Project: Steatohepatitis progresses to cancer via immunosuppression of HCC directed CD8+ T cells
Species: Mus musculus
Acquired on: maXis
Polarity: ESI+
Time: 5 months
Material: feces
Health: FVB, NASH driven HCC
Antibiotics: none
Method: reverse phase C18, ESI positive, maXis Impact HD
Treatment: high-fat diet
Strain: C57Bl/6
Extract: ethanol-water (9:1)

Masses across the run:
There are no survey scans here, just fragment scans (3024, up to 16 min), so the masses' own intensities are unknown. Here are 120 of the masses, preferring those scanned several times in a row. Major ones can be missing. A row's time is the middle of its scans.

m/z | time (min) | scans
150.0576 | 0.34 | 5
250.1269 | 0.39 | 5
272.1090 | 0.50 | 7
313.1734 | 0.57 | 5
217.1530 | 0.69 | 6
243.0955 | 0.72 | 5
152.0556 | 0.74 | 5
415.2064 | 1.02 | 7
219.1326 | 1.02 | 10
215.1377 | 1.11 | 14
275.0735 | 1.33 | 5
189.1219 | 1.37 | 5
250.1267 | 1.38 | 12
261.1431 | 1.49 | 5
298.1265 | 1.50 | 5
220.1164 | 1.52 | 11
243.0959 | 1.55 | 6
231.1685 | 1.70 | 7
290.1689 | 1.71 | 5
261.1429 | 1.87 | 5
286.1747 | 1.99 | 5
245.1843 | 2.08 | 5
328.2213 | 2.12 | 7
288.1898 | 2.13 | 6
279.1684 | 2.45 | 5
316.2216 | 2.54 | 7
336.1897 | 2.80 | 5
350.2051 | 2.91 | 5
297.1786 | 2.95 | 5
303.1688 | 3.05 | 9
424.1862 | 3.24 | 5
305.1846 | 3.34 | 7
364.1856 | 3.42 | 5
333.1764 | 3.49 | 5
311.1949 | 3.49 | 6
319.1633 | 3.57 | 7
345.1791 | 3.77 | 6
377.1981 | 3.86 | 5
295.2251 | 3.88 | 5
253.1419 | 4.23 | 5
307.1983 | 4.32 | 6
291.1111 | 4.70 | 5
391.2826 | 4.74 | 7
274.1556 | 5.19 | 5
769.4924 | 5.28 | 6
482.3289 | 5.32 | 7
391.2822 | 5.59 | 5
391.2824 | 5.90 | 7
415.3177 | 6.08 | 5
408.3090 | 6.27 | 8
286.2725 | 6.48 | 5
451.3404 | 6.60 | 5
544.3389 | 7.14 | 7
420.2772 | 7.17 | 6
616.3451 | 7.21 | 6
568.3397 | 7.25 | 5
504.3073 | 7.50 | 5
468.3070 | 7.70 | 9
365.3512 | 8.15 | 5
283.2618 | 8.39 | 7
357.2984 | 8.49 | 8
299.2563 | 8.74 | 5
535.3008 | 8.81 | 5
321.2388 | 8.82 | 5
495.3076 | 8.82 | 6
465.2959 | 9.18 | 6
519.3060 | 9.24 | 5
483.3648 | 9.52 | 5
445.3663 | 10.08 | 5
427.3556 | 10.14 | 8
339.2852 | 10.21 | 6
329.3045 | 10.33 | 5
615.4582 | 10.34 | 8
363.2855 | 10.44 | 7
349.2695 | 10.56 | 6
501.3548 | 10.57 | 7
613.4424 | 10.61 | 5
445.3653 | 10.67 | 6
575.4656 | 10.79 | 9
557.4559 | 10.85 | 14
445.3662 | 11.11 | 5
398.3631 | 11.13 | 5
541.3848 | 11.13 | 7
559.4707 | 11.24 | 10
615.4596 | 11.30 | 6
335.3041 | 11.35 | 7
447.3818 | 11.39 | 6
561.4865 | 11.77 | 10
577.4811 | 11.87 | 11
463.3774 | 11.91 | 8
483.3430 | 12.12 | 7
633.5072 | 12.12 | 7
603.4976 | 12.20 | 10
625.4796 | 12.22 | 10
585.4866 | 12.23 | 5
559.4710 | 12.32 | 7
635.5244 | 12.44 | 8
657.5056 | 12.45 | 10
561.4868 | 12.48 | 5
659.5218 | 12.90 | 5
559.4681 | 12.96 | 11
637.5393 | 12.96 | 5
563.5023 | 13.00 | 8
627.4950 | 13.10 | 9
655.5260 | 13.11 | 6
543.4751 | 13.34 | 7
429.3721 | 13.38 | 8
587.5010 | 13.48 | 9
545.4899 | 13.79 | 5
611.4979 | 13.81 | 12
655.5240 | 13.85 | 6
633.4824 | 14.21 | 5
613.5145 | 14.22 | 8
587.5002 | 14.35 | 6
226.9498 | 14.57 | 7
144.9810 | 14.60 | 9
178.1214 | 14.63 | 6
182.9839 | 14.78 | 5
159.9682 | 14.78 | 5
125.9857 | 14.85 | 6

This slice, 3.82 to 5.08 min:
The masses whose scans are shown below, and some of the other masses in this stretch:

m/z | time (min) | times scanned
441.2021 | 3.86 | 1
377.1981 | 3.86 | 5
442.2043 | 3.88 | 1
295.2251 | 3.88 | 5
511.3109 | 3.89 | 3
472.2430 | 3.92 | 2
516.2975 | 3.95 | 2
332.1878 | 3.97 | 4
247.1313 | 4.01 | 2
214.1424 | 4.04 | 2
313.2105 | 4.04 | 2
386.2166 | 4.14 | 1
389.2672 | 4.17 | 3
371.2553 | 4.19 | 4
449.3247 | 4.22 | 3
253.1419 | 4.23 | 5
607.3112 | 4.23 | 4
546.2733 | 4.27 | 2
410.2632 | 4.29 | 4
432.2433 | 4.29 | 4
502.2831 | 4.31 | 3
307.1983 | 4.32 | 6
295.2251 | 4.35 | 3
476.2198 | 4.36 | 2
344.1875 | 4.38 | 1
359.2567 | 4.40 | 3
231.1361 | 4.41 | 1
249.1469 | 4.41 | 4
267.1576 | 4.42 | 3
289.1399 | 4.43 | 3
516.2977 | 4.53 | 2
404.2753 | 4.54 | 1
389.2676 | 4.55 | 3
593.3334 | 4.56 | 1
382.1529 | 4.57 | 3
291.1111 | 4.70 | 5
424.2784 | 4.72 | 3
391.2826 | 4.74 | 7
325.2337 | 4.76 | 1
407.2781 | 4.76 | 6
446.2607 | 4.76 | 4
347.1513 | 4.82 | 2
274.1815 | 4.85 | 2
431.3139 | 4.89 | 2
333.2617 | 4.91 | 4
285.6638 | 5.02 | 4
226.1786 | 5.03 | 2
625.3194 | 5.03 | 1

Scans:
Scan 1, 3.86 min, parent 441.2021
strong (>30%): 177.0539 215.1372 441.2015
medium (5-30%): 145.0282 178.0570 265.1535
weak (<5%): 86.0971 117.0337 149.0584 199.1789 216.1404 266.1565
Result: [M+H]+ of C24H28N2O6. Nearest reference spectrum Diferuloyl putrescine, COc1cc(C=CC(=O)NCCCCNC(=O)C=Cc2ccc(O)c(OC)c2)ccc1O; the fit is partial, so an isomer is as likely. Class: Benzenoids > Phenols.
Fragment ions:
441.2015: precursor
265.1535: C14H21N2O3+
177.0539: C10H9O3+
149.0584: C9H9O2+
145.0282: C9H5O2+
117.0337: C8H5O+

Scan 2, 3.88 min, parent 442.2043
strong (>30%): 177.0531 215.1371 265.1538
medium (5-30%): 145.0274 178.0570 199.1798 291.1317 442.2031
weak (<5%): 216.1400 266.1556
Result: Tentatively Diferuloyl putrescine, COc1cc(C=CC(=O)NCCCCNC(=O)C=Cc2ccc(O)c(OC)c2)ccc1O or a related isomer (C24H28N2O6, [M+H]+). What was isolated is the M+1 isotope of that ion.

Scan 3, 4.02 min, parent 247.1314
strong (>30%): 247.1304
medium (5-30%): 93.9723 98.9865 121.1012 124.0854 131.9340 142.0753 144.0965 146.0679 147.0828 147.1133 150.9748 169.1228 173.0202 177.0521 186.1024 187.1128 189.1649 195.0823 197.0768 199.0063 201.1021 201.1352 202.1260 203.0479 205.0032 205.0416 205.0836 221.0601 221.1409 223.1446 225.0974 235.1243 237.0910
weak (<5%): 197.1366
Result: Ion formula probably C15H19O3+. A better scan would help confirm this.

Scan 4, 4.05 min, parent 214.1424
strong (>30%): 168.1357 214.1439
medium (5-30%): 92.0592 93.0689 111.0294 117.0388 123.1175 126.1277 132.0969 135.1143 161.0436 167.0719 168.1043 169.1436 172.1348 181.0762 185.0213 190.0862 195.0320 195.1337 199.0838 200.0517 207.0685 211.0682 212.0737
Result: Ion C11H20NO3+, likely [M+H]+ of C11H19NO3; structure open.

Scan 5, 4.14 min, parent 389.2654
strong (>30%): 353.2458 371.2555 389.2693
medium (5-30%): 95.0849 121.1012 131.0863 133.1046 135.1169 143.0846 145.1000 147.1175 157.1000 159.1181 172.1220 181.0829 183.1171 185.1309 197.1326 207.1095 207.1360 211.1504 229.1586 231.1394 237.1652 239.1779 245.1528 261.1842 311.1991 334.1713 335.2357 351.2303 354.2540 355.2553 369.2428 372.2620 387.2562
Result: The ion is C24H37O4+. Class: Steroids and steroid derivatives.
Fragment ions:
389.2693: precursor
371.2555: C24H35O3+ (H2O lost)
353.2458: C24H33O2+ (2 H2O lost)
335.2357: C24H31O+ (3 H2O lost)
311.1991: C21H27O2+
261.1842: C17H25O2+
245.1528: C16H21O2+
239.1779: C18H23+
229.1586: C16H21O+
207.1360: C13H19O2+
197.1326: C15H17+
185.1309: C14H17+
183.1171: C14H15+
157.1000: C12H13+
147.1175: C11H15+
145.1000: C11H13+
143.0846: C11H11+
135.1169: C10H15+
131.0863: C10H11+
121.1012: C9H13+
95.0849: C7H11+

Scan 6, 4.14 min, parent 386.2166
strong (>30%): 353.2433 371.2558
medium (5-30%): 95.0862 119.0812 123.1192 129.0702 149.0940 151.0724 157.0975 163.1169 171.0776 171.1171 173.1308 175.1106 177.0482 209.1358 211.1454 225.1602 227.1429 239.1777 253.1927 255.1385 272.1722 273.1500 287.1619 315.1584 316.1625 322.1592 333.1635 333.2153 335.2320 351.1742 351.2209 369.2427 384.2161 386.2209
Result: Small ions: 129.0702 C10H9+, 95.0862 C7H11+.

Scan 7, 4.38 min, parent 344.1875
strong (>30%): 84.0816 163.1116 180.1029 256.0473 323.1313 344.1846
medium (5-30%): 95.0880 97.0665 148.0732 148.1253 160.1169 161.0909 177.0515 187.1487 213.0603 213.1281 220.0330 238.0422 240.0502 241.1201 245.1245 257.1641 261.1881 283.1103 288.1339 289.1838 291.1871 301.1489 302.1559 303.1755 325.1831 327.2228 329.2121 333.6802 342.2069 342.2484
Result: Small ions: 84.0816 C5H10N+.

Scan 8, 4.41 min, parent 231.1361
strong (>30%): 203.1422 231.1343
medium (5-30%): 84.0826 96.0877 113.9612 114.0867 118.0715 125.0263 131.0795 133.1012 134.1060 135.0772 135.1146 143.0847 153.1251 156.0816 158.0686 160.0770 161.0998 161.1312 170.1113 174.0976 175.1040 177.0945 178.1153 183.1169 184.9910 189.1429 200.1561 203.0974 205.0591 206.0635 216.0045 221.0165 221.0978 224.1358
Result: Neutral losses: CO to 203.1422. Small ions: 133.1012 C10H13+.

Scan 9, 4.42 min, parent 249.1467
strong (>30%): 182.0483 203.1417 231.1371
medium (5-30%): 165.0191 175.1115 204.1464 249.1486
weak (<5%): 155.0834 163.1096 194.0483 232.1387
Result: The ion is C15H21O3+.
Fragment ions:
249.1486: precursor
231.1371: C15H19O2+ (H2O lost)
203.1417: C14H19O+ (CH2O2 lost)
175.1115: C12H15O+ (C3H6O2 lost)
163.1096: C11H15O+ (C4H6O2 lost)

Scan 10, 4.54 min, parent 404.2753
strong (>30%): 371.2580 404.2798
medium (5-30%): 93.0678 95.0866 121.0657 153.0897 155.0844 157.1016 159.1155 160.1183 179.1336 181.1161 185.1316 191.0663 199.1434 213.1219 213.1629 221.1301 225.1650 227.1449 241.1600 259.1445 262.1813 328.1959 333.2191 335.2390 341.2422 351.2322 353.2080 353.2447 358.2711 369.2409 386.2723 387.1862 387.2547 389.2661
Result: Neutral losses: CH2O2 to 358.2711. Small ions: 157.1016 C12H13+, 95.0866 C7H11+.

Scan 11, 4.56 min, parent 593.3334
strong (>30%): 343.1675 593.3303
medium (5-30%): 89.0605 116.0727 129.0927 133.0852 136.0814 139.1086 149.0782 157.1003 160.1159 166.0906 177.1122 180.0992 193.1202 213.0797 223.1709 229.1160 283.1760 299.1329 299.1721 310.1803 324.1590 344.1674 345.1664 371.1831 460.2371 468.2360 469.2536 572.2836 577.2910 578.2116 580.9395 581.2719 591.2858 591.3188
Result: Ion C33H45N4O6+, likely [M+H]+ of C33H44N4O6; structure open. A better scan would help confirm this.
Fragment ions:
593.3303: precursor
469.2536: C28H37O6+
468.2360: C27H34NO6+
460.2371: C31H30N3O+
343.1675: C24H23O2+
324.1590: C20H22NO3+
310.1803: C20H24NO2+
299.1329: C12H19N4O5+
283.1760: C13H23N4O3+
229.1160: C10H17N2O4+
157.1003: C12H13+
Candidates for C33H44N4O6 [M+H]+, with the chance of each:
0.10 CCC1=C(C)C(=O)NC1CC1=NC(=Cc2[nH]c(CC3NC(=O)C(CC)C3C)c(C)c2CCC(=O)O)C(CCC(=O)O)=C1C (in silico)
0.03 CCC=C(C)C(Cc1[nH]c(C=C2N=C(CC3NC(=O)C(C)=C3CC)C(C)=C2CCC(=O)O)c(CCC(=O)O)c1C)NC=O
0.87 none of these

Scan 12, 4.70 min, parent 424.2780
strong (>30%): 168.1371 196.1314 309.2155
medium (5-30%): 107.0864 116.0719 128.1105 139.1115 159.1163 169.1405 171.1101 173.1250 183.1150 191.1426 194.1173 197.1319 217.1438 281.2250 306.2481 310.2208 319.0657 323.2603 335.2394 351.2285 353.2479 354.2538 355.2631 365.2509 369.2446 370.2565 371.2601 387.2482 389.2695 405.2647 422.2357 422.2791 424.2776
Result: Ion C22H38N3O5+, likely [M+H]+ of C22H37N3O5; structure open.
Fragment ions:
424.2776: precursor
370.2565: C20H36NO5+ (C2H2N2 lost)
351.2285: C19H31N2O4+ (C3H7NO lost)
309.2155: C17H29N2O3+
281.2250: C21H29+
217.1438: C11H21O4+
196.1314: C11H18NO2+
194.1173: C11H16NO2+
191.1426: C13H19O+
183.1150: C14H15+
168.1371: C10H18NO+
159.1163: C12H15+
139.1115: C9H15O+
107.0864: C8H11+

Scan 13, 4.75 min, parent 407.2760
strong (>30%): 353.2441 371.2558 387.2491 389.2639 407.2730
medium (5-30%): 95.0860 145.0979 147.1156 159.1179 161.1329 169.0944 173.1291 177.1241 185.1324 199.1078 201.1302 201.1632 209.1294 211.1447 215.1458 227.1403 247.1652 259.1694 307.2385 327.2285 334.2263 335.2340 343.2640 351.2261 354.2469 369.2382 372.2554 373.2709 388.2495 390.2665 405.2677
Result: The ion is C24H39O5+.
Fragment ions:
389.2639: C24H37O4+ (H2O lost)
371.2558: C24H35O3+ (2 H2O lost)
353.2441: C24H33O2+ (3 H2O lost)
343.2640: C23H35O2+ (CH2O2 + H2O lost)
335.2340: C24H31O+
327.2285: C22H31O2+
307.2385: C23H31+
259.1694: C17H23O2+
201.1632: C15H21+
185.1324: C14H17+
161.1329: C12H17+
147.1156: C11H15+
95.0860: C7H11+

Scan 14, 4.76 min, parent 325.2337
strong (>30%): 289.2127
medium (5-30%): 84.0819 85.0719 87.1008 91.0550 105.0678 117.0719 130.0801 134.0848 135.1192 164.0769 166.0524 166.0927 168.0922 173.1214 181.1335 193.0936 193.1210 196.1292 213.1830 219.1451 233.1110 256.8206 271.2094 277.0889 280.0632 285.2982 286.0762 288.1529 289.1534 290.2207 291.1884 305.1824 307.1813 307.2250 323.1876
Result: Neutral losses: H2O to 307.2250, 2 H2O to 289.2127. Small ions: 84.0819 C5H10N+.

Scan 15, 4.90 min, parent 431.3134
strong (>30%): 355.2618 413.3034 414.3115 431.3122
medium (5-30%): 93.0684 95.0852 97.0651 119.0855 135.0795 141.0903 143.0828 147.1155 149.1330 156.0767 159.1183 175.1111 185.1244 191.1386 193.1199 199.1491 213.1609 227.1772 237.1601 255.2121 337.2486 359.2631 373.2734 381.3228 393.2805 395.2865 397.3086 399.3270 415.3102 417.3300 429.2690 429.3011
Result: The ion is C27H43O4+.
Fragment ions:
431.3122: precursor
413.3034: C27H41O3+ (H2O lost)
373.2734: C24H37O3+ (C3H6O lost)
355.2618: C24H35O2+ (C3H8O2 lost)
337.2486: C24H33O+
227.1772: C17H23+
213.1609: C16H21+
199.1491: C15H19+
193.1199: C12H17O2+
175.1111: C12H15O+
149.1330: C11H17+
147.1155: C11H15+
141.0903: C8H13O2+
135.0795: C9H11O+
119.0855: C9H11+
97.0651: C6H9O+
95.0852: C7H11+
93.0684: C7H9+

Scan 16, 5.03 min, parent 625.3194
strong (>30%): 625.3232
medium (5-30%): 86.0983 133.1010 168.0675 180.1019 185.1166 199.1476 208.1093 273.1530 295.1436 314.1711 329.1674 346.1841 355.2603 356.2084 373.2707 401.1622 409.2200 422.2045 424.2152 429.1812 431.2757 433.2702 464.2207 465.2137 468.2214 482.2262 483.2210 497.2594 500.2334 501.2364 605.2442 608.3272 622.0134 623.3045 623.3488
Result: Ion formula probably C33H45N4O8+. Another ion of the same compound would help confirm this.
Fragment ions:
625.3232: precursor
500.2334: C26H34N3O7+
483.2210: C25H31N4O6+
464.2207: C31H30NO3+
422.2045: C24H28N3O4+
401.1622: C16H25N4O8+
346.1841: C16H28NO7+
295.1436: C18H19N2O2+
273.1530: C11H21N4O4+
199.1476: C15H19+
185.1166: C10H17O3+
180.1019: C10H14NO2+
133.1010: C10H13+

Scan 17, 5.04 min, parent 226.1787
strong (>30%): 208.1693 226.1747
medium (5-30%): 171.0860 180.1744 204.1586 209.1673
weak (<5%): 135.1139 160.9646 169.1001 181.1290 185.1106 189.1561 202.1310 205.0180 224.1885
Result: Candidate ion formulas, none certain: C13H24NO2+ 0.66. If right, neutral C13H23NO2, [M+H]+. Under C13H24NO2+: assigned product ions: 208.1693 C13H22NO+, 180.1744 C12H22N+. Neutral losses: H2O to 208.1693, CH2O2 to 180.1744.

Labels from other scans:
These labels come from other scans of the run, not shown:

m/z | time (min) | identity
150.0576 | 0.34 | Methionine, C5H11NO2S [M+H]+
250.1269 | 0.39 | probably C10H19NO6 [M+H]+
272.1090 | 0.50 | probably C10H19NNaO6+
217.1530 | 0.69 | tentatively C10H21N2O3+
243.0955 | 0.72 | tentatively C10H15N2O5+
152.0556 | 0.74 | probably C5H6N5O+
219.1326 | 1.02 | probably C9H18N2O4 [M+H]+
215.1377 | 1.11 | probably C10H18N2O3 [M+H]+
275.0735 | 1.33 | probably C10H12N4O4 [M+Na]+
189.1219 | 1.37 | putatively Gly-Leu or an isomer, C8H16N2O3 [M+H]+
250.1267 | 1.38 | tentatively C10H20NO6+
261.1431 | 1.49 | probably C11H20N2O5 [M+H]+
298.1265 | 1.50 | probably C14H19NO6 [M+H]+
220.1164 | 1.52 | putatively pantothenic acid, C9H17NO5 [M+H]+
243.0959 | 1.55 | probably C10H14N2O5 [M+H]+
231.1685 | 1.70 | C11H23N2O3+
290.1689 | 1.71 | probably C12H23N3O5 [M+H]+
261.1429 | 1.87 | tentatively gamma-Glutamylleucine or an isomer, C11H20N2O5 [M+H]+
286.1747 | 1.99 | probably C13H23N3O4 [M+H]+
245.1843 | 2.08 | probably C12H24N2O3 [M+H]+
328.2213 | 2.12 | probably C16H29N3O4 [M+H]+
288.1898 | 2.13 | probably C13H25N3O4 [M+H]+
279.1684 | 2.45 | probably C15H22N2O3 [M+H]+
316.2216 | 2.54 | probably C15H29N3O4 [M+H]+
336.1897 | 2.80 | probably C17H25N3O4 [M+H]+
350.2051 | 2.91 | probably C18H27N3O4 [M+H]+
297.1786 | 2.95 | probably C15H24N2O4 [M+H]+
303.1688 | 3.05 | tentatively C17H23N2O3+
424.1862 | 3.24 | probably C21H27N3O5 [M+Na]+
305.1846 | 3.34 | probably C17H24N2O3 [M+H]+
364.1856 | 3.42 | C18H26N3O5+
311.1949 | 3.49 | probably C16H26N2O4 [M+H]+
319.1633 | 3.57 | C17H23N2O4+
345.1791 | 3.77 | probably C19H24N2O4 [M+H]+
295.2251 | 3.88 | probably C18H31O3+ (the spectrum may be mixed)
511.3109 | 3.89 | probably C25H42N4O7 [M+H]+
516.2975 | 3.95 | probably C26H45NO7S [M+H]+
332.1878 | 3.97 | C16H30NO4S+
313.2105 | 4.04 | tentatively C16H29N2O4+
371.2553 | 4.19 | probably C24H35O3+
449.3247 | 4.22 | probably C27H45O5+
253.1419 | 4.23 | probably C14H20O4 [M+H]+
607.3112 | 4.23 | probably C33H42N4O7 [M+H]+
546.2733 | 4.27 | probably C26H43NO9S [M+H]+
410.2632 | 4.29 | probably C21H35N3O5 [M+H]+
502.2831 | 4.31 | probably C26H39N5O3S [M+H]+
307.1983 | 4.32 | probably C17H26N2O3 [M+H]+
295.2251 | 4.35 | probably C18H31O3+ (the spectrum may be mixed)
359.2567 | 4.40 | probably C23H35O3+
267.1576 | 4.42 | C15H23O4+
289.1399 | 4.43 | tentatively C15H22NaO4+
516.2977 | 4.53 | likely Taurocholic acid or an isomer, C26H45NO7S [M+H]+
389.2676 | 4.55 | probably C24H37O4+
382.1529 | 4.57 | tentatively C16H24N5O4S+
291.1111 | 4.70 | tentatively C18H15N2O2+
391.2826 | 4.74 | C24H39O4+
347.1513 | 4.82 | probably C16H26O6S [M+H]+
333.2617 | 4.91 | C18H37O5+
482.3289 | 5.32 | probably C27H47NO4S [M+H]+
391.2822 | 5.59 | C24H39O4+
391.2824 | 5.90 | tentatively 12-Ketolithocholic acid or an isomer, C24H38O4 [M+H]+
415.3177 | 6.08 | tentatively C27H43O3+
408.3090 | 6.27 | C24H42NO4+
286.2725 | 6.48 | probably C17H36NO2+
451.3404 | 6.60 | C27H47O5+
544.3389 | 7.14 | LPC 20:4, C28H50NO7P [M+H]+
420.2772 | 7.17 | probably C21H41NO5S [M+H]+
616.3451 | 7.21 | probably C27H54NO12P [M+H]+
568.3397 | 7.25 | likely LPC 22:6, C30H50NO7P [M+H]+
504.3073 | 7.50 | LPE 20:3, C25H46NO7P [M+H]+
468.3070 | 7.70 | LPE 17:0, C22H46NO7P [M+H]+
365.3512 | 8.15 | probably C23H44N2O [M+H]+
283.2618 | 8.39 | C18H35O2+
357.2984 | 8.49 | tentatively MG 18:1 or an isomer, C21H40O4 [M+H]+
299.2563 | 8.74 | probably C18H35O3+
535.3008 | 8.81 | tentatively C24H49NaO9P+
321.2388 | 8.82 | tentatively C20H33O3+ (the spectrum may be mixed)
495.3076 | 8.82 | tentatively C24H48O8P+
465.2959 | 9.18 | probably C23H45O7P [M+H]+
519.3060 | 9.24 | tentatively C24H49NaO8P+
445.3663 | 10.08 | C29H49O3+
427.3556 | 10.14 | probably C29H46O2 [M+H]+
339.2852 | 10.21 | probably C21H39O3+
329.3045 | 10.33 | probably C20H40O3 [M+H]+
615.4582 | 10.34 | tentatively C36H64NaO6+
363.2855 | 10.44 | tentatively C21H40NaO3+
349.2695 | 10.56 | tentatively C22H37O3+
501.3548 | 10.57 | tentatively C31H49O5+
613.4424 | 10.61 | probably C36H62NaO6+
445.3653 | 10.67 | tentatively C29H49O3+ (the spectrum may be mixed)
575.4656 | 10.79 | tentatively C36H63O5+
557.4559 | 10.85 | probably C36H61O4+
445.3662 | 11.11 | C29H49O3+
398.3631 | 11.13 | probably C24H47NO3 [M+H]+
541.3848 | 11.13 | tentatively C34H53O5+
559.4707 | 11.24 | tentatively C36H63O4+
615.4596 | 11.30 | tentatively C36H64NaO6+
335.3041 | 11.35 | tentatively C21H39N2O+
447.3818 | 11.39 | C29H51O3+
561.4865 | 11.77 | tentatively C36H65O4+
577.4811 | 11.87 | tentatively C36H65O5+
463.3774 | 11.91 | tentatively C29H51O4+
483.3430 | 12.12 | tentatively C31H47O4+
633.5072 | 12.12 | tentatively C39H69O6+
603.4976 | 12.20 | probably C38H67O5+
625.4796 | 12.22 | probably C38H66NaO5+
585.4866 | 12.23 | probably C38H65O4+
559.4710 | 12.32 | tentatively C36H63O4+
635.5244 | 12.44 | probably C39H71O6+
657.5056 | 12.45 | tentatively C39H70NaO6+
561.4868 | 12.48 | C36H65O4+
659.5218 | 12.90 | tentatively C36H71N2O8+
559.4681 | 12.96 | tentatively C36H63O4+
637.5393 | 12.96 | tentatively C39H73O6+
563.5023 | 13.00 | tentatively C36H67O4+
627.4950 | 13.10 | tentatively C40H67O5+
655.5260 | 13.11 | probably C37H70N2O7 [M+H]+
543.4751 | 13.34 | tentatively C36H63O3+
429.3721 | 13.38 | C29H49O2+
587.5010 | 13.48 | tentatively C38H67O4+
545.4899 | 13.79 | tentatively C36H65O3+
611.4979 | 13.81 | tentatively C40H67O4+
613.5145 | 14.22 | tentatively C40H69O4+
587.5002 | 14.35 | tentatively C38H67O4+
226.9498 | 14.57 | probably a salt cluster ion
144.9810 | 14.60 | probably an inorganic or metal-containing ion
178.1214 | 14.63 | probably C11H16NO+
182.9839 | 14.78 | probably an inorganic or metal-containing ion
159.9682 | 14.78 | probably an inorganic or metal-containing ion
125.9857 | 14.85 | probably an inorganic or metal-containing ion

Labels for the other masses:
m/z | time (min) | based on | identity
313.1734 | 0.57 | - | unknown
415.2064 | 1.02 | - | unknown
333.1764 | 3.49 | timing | probably [M+Na]+ of the molecule that gives 311.1949 (C16H26N2O4)
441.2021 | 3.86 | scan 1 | tentatively Diferuloyl putrescine or an isomer, C24H28N2O6 [M+H]+
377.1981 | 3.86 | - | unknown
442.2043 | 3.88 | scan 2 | perhaps an isotope peak of C24H29N2O6+
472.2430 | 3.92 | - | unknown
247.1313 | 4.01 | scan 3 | tentatively C15H19O3+
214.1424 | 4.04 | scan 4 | probably C11H19NO3 [M+H]+
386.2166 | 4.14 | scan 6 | unknown
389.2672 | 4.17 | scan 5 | C24H37O4+
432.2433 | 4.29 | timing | probably [M+Na]+ of the molecule that gives 410.2632 (C21H35N3O5)
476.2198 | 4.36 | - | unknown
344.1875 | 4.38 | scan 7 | unknown
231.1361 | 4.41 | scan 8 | unknown
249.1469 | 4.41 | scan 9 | C15H21O3+
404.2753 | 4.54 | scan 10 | unknown
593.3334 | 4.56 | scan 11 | probably C33H44N4O6 [M+H]+
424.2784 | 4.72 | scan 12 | probably C22H37N3O5 [M+H]+
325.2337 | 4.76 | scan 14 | unknown
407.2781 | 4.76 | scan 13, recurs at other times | C24H39O5+ (perhaps background, or a peak's tail)
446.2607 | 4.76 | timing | probably [M+Na]+ of the molecule that gives 424.2784 (C22H37N3O5)
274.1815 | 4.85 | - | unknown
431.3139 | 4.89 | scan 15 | C27H43O4+
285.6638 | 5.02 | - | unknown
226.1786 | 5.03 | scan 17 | unknown
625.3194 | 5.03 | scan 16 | tentatively C33H45N4O8+
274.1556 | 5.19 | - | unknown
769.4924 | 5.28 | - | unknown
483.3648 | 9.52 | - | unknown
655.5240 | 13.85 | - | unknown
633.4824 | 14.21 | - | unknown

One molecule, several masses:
- At 3.49 min, 2 masses probably come from one molecule, C16H26N2O4: 311.1949 [M+H]+ and 333.1764 [M+Na]+.
- At 4.29 min, 2 masses probably come from one molecule, C21H35N3O5: 410.2632 [M+H]+ and 432.2433 [M+Na]+.
- At 4.72 min, 2 masses probably come from one molecule, C22H37N3O5: 424.2784 [M+H]+ and 446.2607 [M+Na]+.